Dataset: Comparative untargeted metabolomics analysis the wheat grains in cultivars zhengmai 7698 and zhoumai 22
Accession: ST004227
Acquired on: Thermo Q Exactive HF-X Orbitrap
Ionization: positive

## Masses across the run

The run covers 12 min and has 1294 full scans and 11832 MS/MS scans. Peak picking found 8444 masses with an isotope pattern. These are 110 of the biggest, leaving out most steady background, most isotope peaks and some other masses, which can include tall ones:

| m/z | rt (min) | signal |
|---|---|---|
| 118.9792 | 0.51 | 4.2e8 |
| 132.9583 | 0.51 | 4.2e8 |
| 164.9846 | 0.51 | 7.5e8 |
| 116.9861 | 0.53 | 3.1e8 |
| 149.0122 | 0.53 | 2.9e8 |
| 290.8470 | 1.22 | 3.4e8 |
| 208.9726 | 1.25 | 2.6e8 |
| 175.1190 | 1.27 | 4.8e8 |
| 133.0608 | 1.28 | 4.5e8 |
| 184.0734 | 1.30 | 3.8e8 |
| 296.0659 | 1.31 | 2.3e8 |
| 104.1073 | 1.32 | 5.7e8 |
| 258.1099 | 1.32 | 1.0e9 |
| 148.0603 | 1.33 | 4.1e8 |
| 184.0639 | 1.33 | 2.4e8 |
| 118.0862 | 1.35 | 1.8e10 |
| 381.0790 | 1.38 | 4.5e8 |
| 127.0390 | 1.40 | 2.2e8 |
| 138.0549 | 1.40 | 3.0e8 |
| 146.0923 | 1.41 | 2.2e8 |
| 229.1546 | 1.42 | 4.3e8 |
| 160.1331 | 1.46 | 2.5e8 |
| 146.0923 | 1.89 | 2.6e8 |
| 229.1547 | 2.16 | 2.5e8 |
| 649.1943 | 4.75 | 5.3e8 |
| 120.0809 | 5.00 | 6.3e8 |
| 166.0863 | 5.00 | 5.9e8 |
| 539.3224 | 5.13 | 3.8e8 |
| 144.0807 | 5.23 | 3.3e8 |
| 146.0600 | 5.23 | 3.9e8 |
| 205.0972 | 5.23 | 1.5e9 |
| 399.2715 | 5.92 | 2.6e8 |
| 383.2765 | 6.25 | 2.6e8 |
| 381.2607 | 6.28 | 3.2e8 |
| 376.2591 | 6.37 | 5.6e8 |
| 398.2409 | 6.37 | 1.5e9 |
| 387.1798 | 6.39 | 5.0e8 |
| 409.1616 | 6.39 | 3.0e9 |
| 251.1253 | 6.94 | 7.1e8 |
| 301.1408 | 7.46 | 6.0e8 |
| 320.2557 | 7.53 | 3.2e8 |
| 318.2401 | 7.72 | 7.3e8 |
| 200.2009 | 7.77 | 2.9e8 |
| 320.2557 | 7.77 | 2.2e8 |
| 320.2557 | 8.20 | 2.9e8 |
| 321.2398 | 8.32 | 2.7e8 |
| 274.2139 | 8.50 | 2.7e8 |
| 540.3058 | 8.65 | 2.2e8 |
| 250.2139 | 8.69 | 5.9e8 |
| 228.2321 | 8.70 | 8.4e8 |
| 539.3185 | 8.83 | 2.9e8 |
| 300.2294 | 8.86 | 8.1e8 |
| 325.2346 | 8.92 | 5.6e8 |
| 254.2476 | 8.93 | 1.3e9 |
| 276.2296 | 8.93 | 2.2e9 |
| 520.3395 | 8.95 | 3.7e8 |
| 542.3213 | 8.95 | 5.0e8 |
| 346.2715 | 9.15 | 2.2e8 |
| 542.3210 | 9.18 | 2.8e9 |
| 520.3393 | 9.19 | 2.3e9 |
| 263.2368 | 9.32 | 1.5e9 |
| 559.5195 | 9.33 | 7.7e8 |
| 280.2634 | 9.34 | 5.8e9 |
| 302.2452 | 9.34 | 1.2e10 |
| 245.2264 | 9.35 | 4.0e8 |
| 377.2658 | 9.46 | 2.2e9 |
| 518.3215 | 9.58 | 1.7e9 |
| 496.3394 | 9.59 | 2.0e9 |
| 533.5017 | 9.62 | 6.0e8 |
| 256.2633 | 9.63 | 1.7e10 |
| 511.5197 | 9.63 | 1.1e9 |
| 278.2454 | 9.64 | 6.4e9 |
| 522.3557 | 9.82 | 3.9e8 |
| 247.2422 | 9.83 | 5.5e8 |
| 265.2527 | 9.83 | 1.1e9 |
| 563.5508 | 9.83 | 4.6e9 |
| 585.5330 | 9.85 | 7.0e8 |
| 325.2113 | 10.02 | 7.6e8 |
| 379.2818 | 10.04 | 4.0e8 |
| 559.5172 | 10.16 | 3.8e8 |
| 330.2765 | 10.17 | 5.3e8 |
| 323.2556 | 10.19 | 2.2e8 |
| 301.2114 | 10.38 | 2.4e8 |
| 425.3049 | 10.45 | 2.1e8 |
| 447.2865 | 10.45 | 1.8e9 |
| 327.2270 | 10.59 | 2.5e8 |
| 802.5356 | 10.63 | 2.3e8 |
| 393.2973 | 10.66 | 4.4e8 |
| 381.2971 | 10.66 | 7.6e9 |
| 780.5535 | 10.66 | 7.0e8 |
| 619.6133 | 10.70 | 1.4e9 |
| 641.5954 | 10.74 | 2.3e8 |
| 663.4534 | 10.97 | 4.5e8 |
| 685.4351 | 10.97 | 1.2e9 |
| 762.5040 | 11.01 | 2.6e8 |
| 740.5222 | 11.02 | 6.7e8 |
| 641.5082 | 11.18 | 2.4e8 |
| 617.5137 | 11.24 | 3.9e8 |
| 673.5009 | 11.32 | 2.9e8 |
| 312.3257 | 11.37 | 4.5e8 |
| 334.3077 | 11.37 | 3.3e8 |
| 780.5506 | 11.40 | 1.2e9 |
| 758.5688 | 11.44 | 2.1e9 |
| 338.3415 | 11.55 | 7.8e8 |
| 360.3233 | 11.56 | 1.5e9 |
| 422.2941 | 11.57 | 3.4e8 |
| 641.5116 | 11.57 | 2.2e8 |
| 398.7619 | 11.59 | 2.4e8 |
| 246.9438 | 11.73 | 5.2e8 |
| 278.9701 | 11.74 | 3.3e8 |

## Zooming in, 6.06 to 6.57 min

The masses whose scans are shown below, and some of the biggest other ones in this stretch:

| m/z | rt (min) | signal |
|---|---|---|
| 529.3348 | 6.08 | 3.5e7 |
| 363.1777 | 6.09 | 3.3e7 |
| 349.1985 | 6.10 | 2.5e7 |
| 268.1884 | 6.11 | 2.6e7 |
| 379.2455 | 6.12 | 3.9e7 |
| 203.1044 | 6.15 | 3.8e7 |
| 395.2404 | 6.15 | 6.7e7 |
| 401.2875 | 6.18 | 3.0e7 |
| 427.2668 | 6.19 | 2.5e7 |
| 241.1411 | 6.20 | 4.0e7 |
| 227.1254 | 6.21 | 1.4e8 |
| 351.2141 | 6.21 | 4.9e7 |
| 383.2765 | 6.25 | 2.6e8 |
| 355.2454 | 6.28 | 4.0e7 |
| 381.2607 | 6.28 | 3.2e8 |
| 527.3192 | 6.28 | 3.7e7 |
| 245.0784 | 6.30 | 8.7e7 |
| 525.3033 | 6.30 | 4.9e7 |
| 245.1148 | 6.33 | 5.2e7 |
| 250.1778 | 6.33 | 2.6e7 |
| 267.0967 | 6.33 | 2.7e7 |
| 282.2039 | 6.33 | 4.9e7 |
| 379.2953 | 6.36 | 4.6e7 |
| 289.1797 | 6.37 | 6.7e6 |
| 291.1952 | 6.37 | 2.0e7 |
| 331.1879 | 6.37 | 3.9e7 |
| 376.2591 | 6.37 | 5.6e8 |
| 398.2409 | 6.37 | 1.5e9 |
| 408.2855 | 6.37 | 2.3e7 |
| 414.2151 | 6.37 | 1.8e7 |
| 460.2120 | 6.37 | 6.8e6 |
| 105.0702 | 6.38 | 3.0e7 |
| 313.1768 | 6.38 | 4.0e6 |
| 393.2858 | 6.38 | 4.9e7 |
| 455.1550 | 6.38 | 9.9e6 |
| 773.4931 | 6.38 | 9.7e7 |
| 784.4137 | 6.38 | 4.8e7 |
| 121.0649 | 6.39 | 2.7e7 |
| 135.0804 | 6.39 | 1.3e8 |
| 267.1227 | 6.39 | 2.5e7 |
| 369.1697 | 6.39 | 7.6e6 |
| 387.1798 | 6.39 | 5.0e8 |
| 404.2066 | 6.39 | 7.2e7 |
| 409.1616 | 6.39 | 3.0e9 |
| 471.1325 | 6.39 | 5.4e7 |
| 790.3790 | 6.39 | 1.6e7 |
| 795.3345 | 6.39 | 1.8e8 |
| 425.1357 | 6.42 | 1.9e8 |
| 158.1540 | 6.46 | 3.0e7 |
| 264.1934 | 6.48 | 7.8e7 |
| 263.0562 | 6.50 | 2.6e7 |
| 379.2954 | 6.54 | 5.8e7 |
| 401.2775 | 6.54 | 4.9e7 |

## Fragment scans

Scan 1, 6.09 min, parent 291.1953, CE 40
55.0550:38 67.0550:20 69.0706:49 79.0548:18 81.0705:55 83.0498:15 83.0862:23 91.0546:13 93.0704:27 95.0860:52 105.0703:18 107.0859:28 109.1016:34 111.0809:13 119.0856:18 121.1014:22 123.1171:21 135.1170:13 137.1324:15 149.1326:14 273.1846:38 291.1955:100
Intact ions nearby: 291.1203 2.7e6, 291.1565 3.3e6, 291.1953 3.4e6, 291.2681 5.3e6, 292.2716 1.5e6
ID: Ion formula C18H27O3+; adduct and structure open.
Fragment ions: 291.1955: precursor | 273.1846: C18H25O2+ | 149.1326: C11H17+ | 137.1324: C10H17+ | 135.1170: C10H15+ | 123.1171: C9H15+ | 121.1014: C9H13+ | 119.0856: C9H11+ | 111.0809: C7H11O+ | 109.1016: C8H13+ | 107.0859: C8H11+ | 105.0703: C8H9+ | 95.0860: C7H11+ | 93.0704: C7H9+ | 91.0546: C7H7+ | 83.0862: C6H11+ | 83.0498: C5H7O+ | 81.0705: C6H9+ | 79.0548: C6H7+ | 69.0706: C5H9+ | 67.0550: C5H7+ | 55.0550: C4H7+

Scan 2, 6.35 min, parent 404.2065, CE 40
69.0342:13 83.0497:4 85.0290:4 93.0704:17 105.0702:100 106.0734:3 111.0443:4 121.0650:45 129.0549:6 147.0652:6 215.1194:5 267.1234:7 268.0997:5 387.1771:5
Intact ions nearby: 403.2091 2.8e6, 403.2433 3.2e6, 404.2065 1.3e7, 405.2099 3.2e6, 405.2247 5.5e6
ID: Likely formula C22H26O6 ([M+NH4]+, ion C22H30NO6+).
Possible structures for C22H26O6 [M+NH4]+ (probability): Cc1ccc(C2OC3COC(c4ccc(C)cc4)OC3C(C(O)CO)O2)cc1 (0.47) | Cc1ccc(C2OCC(C(O)C(O)C3COC(c4ccc(C)cc4)O3)O2)cc1 (0.09) | Cc1ccccc1C1OC2COC(c3ccccc3C)OC2C(C(O)CO)O1 (0.04) | Cc1ccc(C2OCC(C3OC(c4ccc(C)cc4)OC3C(O)CO)O2)cc1 (0.03) | none of these (0.37)
Fragment ions: 267.1234: C14H19O5+ | 147.0652: C6H11O4+ | 129.0549: C6H9O3+ | 121.0650: C8H9O+ | 111.0443: C6H7O2+ | 105.0702: C8H9+ | 93.0704: C7H9+ | 83.0497: C5H7O+ | 69.0342: C4H5O+

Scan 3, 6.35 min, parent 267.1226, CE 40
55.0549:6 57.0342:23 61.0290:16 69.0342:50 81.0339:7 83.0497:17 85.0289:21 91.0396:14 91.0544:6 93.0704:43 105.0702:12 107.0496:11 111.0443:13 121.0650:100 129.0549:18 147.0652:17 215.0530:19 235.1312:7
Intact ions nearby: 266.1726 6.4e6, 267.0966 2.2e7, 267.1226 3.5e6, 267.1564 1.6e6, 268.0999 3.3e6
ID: Ion formula C14H19O5+; adduct and structure open.
Possible structures for C14H20O6 [M+H-H2O]+ (probability): Cc1ccc(C2OC(CO)C(O)C(C(O)CO)O2)cc1 (0.06) | Cc1ccc(C2OCC(O)C(C(O)C(O)CO)O2)cc1 (0.06) | none of these (0.88)
Fragment ions: 147.0652: C6H11O4+ | 129.0549: C6H9O3+ | 121.0650: C8H9O+ | 111.0443: C6H7O2+ | 107.0496: C7H7O+ | 105.0702: C8H9+ | 93.0704: C7H9+ | 91.0544: C7H7+ | 91.0396: C3H7O3+ | 85.0289: C4H5O2+ | 83.0497: C5H7O+ | 81.0339: C5H5O+ | 69.0342: C4H5O+ | 61.0290: C2H5O2+ | 57.0342: C3H5O+ | 55.0549: C4H7+

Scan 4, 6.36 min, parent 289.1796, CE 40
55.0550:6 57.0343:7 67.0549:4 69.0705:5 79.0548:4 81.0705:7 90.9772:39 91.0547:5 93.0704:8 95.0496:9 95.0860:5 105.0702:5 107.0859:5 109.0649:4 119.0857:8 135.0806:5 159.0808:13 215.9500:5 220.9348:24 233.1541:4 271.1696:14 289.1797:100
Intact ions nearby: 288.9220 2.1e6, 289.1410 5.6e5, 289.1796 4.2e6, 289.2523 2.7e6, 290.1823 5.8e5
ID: Ion formula probably C18H25O3+. The spectrum may be mixed.
Fragment ions: 289.1797: precursor | 271.1696: C18H23O2+ | 233.1541: C15H21O2+ | 159.0808: C11H11O+ | 135.0806: C9H11O+ | 119.0857: C9H11+ | 109.0649: C7H9O+ | 107.0859: C8H11+ | 105.0702: C8H9+ | 95.0860: C7H11+ | 95.0496: C6H7O+ | 93.0704: C7H9+ | 91.0547: C7H7+ | 81.0705: C6H9+ | 79.0548: C6H7+ | 69.0705: C5H9+ | 67.0549: C5H7+ | 57.0343: C3H5O+ | 55.0550: C4H7+

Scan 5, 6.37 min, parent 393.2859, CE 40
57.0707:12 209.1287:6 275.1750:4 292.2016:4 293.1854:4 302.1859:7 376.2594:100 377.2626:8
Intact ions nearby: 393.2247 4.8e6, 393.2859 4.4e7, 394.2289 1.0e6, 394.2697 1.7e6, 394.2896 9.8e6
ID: [M+NH4]+ of C21H33N3O3; best candidate, uncertain: CC(C)(C)C(=O)Nc1cc(NC(=O)C(C)(C)C)cc(NC(=O)C(C)(C)C)c1. Class: Benzene and substituted derivatives.
Possible structures for C21H33N3O3 [M+NH4]+ (probability): CC(C)(C)C(=O)Nc1cc(NC(=O)C(C)(C)C)cc(NC(=O)C(C)(C)C)c1 (0.66) | N-[3,5-bis(2-methylbutanoylamino)phenyl]-2-methylbutanamide, CCC(C)C(=O)Nc1cc(NC(=O)C(C)CC)cc(NC(=O)C(C)CC)c1 (0.05) | none of these (0.29)
Fragment ions: 376.2594: C21H34N3O3+ | 292.2016: C16H26N3O2+ | 209.1287: C11H17N2O2+ | 57.0707: C4H9+

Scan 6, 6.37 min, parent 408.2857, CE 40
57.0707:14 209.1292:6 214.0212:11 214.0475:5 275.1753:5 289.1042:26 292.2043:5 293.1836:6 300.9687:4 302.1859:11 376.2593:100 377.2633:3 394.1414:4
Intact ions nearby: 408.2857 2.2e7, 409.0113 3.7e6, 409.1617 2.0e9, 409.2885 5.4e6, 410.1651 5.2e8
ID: Ion formula probably C22H38N3O4+.
Fragment ions: 376.2593: C21H34N3O3+ | 275.1753: C16H23N2O2+ | 209.1292: C11H17N2O2+ | 57.0707: C4H9+

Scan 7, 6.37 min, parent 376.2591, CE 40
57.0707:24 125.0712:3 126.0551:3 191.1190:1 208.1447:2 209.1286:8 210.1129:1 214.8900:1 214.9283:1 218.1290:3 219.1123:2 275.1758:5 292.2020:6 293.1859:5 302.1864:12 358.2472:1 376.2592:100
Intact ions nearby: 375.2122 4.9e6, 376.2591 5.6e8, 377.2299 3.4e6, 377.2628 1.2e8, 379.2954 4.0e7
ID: Comes out with scan 5, and together they fit one molecule, C21H33N3O3, as [M+NH4]+ there and [M+H]+ here. That would make the ion C21H34N3O3+.
Fragment ions: 376.2592: precursor | 302.1864: C17H24N3O2+ | 293.1859: C16H25N2O3+ | 292.2020: C16H26N3O2+ | 275.1758: C16H23N2O2+ | 218.1290: C12H16N3O+ | 209.1286: C11H17N2O2+ | 208.1447: C11H18N3O+ | 126.0551: C6H8NO2+ | 125.0712: C6H9N2O+ | 57.0707: C4H9+

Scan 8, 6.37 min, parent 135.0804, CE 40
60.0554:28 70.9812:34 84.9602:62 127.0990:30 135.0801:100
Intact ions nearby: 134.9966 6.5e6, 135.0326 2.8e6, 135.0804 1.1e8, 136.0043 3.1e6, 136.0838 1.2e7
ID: Ion formula probably C9H11O+. Some main peaks are unassigned, so the spectrum may be mixed.

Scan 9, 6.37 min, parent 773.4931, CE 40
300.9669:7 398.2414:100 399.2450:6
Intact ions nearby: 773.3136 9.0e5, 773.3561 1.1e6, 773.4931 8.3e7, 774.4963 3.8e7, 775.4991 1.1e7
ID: Elutes with scan 5, and together they fit one molecule, C21H33N3O3, as [M+NH4]+ there and [2M+Na]+ here. [2M+Na]+ of C21H33N3O3, probably CC(C)(C)C(=O)Nc1cc(NC(=O)C(C)(C)C)cc(NC(=O)C(C)(C)C)c1. Class: Benzene and substituted derivatives. Another ion of the same compound would help confirm this.

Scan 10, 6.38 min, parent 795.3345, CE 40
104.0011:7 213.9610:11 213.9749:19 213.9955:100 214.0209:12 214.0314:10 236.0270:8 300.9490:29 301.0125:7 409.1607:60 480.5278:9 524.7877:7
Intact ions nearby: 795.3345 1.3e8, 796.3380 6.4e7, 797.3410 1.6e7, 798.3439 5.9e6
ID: Comes out with scan 2, and together they fit one molecule, C22H26O6, as [M+NH4]+ there and [2M+Na]+ here. So this ion is probably C44H52NaO12+.
Fragment ions: 409.1607: C31H21O+

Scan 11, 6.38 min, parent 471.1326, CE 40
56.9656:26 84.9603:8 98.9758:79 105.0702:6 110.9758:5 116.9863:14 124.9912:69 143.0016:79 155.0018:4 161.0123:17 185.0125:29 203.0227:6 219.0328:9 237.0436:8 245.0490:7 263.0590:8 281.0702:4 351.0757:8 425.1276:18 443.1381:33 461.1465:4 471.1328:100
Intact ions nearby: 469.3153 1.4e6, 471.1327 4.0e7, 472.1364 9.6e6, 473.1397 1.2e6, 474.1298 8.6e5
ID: Precursor loses CO to 443.1381, CH2O2 to 425.1276. Small ions: 105.0702 C8H9+.

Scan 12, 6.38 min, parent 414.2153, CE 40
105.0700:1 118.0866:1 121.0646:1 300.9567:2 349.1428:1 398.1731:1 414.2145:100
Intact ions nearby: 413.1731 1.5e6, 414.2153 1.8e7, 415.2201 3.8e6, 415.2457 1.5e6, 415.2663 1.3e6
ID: Appears at about the same time as scan 9, and the two masses fit one molecule, C21H33N3O3, as [2M+Na]+ there and [M+K]+ here. So this ion is probably C21H33KN3O3+.

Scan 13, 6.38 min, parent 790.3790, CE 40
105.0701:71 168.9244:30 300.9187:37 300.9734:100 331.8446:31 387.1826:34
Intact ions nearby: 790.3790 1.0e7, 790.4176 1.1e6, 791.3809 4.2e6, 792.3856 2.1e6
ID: Comes out with scan 2, and together they fit one molecule, C22H26O6, as [M+NH4]+ there and [2M+NH4]+ here. The ion is then C44H56NO12+.

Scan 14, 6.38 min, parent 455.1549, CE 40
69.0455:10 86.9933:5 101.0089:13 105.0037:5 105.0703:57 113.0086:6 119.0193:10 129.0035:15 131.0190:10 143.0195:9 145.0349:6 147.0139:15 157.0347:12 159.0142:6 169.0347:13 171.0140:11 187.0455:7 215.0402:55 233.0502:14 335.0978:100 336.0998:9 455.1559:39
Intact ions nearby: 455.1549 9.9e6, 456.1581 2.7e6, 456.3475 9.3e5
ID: Small ions: 105.0703 C8H9+, 69.0455 C3H5N2+.

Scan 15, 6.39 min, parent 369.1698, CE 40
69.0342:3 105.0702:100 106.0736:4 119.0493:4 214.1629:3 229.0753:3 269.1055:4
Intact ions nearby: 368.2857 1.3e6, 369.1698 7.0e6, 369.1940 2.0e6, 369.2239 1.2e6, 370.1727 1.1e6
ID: Ion formula C22H25O5+; adduct and structure open.
Fragment ions: 119.0493: C8H7O+ | 105.0702: C8H9+

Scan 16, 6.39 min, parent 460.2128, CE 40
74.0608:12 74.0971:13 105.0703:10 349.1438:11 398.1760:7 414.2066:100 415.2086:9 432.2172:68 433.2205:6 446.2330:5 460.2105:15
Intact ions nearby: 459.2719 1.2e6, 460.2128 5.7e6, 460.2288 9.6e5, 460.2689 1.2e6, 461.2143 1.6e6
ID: Ranked ion formulas (unconfirmed): C28H30NO5+, score 0.79. Top candidate: [M+H]+ of C28H29NO5. Under C28H30NO5+: peaks explained: 432.2172 C27H30NO4+, 414.2066 C27H28NO3+, 398.1760 C26H24NO3+, 349.1438 C22H21O4+, 105.0703 C8H9+, 74.0971 C4H12N+, 74.0608 C3H8NO+.

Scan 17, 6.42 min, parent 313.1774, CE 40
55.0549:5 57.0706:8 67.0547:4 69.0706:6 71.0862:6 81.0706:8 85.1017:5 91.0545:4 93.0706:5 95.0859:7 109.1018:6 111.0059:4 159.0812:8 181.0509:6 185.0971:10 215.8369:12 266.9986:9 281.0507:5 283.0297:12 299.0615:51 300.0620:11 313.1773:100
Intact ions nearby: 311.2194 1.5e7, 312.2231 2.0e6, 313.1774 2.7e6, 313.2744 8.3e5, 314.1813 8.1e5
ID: Ion formula C18H26NaO3+; adduct and structure open. Another ion of the same compound would help confirm this.

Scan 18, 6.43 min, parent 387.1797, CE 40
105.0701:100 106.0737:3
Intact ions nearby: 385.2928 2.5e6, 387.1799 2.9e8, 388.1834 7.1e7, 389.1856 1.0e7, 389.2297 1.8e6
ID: Elutes with scan 2, and together they fit one molecule, C22H26O6, as [M+NH4]+ there and [M+H]+ here. [M+H]+ of C22H26O6; best candidate, uncertain: Cc1ccc(C2OC3COC(c4ccc(C)cc4)OC3C(C(O)CO)O2)cc1.
Possible structures for C22H26O6 [M+H]+ (probability): Cc1ccc(C2OC3COC(c4ccc(C)cc4)OC3C(C(O)CO)O2)cc1 (0.59) | none of these (0.41)
Fragment ions: 105.0701: C8H9+

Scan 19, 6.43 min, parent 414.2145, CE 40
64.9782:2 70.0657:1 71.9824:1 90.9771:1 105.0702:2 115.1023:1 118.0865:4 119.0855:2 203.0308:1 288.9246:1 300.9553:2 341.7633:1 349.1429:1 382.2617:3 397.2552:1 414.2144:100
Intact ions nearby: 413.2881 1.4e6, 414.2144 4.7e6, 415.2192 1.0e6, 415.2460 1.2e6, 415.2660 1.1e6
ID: Comes out with scan 9, and together they fit one molecule, C21H33N3O3, as [2M+Na]+ there and [M+K]+ here. That would make the ion C21H33KN3O3+.

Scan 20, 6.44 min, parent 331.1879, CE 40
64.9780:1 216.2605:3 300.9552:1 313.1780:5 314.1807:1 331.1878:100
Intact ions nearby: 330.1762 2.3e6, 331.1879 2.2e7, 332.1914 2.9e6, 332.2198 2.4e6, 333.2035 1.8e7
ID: Ion formula probably C18H28NaO4+.

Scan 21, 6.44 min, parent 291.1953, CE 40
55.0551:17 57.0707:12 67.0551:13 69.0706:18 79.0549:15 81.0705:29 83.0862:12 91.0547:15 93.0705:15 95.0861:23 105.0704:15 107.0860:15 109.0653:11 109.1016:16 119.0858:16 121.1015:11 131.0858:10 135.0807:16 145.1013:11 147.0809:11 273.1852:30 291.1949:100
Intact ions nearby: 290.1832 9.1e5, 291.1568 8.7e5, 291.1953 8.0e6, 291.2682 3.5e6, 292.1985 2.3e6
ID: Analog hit: FA 18:3;O2 | [M+H-H2O]+ | delta -2.0157 | -H2. Ion formula C18H27O3+. The scaffold is a hypothesis.
Fragment ions: 291.1949: precursor | 273.1852: C18H25O2+ | 147.0809: C10H11O+ | 145.1013: C11H13+ | 135.0807: C9H11O+ | 131.0858: C10H11+ | 121.1015: C9H13+ | 119.0858: C9H11+ | 109.1016: C8H13+ | 109.0653: C7H9O+ | 107.0860: C8H11+ | 105.0704: C8H9+ | 95.0861: C7H11+ | 93.0705: C7H9+ | 91.0547: C7H7+ | 83.0862: C6H11+ | 81.0705: C6H9+ | 79.0549: C6H7+ | 69.0706: C5H9+ | 67.0551: C5H7+ | 55.0551: C4H7+

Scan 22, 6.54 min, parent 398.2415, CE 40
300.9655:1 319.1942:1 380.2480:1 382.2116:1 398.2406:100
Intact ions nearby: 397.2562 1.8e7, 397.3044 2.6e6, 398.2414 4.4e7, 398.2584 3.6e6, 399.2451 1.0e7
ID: Elutes with scan 9, and the two masses fit one molecule, C21H33N3O3, as [2M+Na]+ there and [M+Na]+ here. So this ion is probably C21H33N3NaO3+.

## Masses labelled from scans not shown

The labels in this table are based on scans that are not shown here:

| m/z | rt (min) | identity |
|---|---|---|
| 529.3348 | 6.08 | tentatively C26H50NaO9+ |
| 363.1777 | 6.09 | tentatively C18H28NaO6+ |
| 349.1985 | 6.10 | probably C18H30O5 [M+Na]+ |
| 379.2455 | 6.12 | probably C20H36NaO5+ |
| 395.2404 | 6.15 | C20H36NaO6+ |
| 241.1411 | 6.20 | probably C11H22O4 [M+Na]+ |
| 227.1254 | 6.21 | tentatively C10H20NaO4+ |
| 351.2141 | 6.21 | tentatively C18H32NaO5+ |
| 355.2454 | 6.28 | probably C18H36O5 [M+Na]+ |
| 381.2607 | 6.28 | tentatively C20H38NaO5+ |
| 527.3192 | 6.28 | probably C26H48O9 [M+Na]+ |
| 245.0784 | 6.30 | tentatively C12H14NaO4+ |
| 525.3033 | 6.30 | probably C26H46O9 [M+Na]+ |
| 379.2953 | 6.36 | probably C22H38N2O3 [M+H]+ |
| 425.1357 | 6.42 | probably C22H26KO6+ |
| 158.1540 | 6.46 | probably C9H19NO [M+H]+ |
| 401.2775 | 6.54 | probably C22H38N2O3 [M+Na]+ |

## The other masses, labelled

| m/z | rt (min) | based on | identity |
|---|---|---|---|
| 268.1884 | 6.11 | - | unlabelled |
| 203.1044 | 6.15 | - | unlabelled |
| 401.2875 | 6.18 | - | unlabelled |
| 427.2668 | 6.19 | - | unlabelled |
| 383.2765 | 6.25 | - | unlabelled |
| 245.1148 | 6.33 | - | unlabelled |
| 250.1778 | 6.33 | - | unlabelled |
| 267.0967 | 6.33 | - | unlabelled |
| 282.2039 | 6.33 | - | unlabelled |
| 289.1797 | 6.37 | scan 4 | tentatively C18H25O3+ (the spectrum may be mixed) |
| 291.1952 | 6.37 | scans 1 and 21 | C18H27O3+ |
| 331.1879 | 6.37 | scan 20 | tentatively C18H28NaO4+ |
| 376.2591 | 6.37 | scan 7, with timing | probably [M+H]+ of the molecule that gives 773.4931 (C21H33N3O3), usually a lab contaminant |
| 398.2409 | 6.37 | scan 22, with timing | probably [M+Na]+ of the molecule that gives 773.4931 (C21H33N3O3), usually a lab contaminant |
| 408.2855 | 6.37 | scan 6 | tentatively C22H38N3O4+ |
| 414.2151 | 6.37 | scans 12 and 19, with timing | probably [M+K]+ of the molecule that gives 773.4931 (C21H33N3O3), usually a lab contaminant |
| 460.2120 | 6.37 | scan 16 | unlabelled |
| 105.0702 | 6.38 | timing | probably an in-source fragment of the molecule that gives 387.1798 (C22H26O6) |
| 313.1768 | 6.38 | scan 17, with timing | C18H26NaO3+, probably an in-source fragment of the molecule that gives 331.1879 (tentatively C18H28NaO4+) |
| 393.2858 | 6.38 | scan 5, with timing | probably [M+NH4]+ of the molecule that gives 773.4931 (C21H33N3O3), usually a lab contaminant |
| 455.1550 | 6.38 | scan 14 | unlabelled |
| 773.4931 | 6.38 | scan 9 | likely CC(C)(C)C(=O)Nc1cc(NC(=O)C(C)(C)C)cc(NC(=O)C(C)(C)C)c1, C21H33N3O3 [2M+Na]+, usually a lab contaminant |
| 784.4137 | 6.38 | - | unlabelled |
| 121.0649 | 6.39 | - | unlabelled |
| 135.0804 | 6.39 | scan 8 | tentatively C9H11O+ (the spectrum may be mixed) |
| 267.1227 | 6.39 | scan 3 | C14H19O5+ |
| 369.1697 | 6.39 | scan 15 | C22H25O5+ |
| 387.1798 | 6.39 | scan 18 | tentatively Cc1ccc(C2OC3COC(c4ccc(C)cc4)OC3C(C(O)CO)O2)cc1, C22H26O6 [M+H]+ |
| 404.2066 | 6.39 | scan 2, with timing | probably [M+NH4]+ of the molecule that gives 387.1798 (C22H26O6) |
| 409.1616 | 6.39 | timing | probably [M+Na]+ of the molecule that gives 387.1798 (C22H26O6) |
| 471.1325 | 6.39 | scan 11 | unlabelled |
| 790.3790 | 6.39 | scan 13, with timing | probably [2M+NH4]+ of the molecule that gives 387.1798 (C22H26O6) |
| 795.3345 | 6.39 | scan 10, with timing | probably [2M+Na]+ of the molecule that gives 387.1798 (C22H26O6) |
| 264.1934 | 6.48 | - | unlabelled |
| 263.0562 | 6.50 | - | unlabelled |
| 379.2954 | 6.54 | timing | probably [M+H]+ of the molecule that gives 401.2775 (C22H38N2O3) |

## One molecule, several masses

- At 6.38 min, 5 masses probably come from one molecule, likely CC(C)(C)C(=O)Nc1cc(NC(=O)C(C)(C)C)cc(NC(=O)C(C)(C)C)c1 (C21H33N3O3), usually a lab contaminant: 773.4931 [2M+Na]+, 376.2591 [M+H]+, 398.2409 [M+Na]+, 393.2858 [M+NH4]+ and 414.2151 [M+K]+.
- At 6.39 min, 6 masses probably come from one molecule, tentatively Cc1ccc(C2OC3COC(c4ccc(C)cc4)OC3C(C(O)CO)O2)cc1 (C22H26O6): 387.1798 [M+H]+, 409.1616 [M+Na]+, 404.2066 [M+NH4]+, 795.3345 [2M+Na]+, 790.3790 [2M+NH4]+ and 105.0702 fragment.
- At 6.54 min, 2 masses probably come from one molecule, C22H38N2O3: 401.2775 [M+Na]+ and 379.2954 [M+H]+.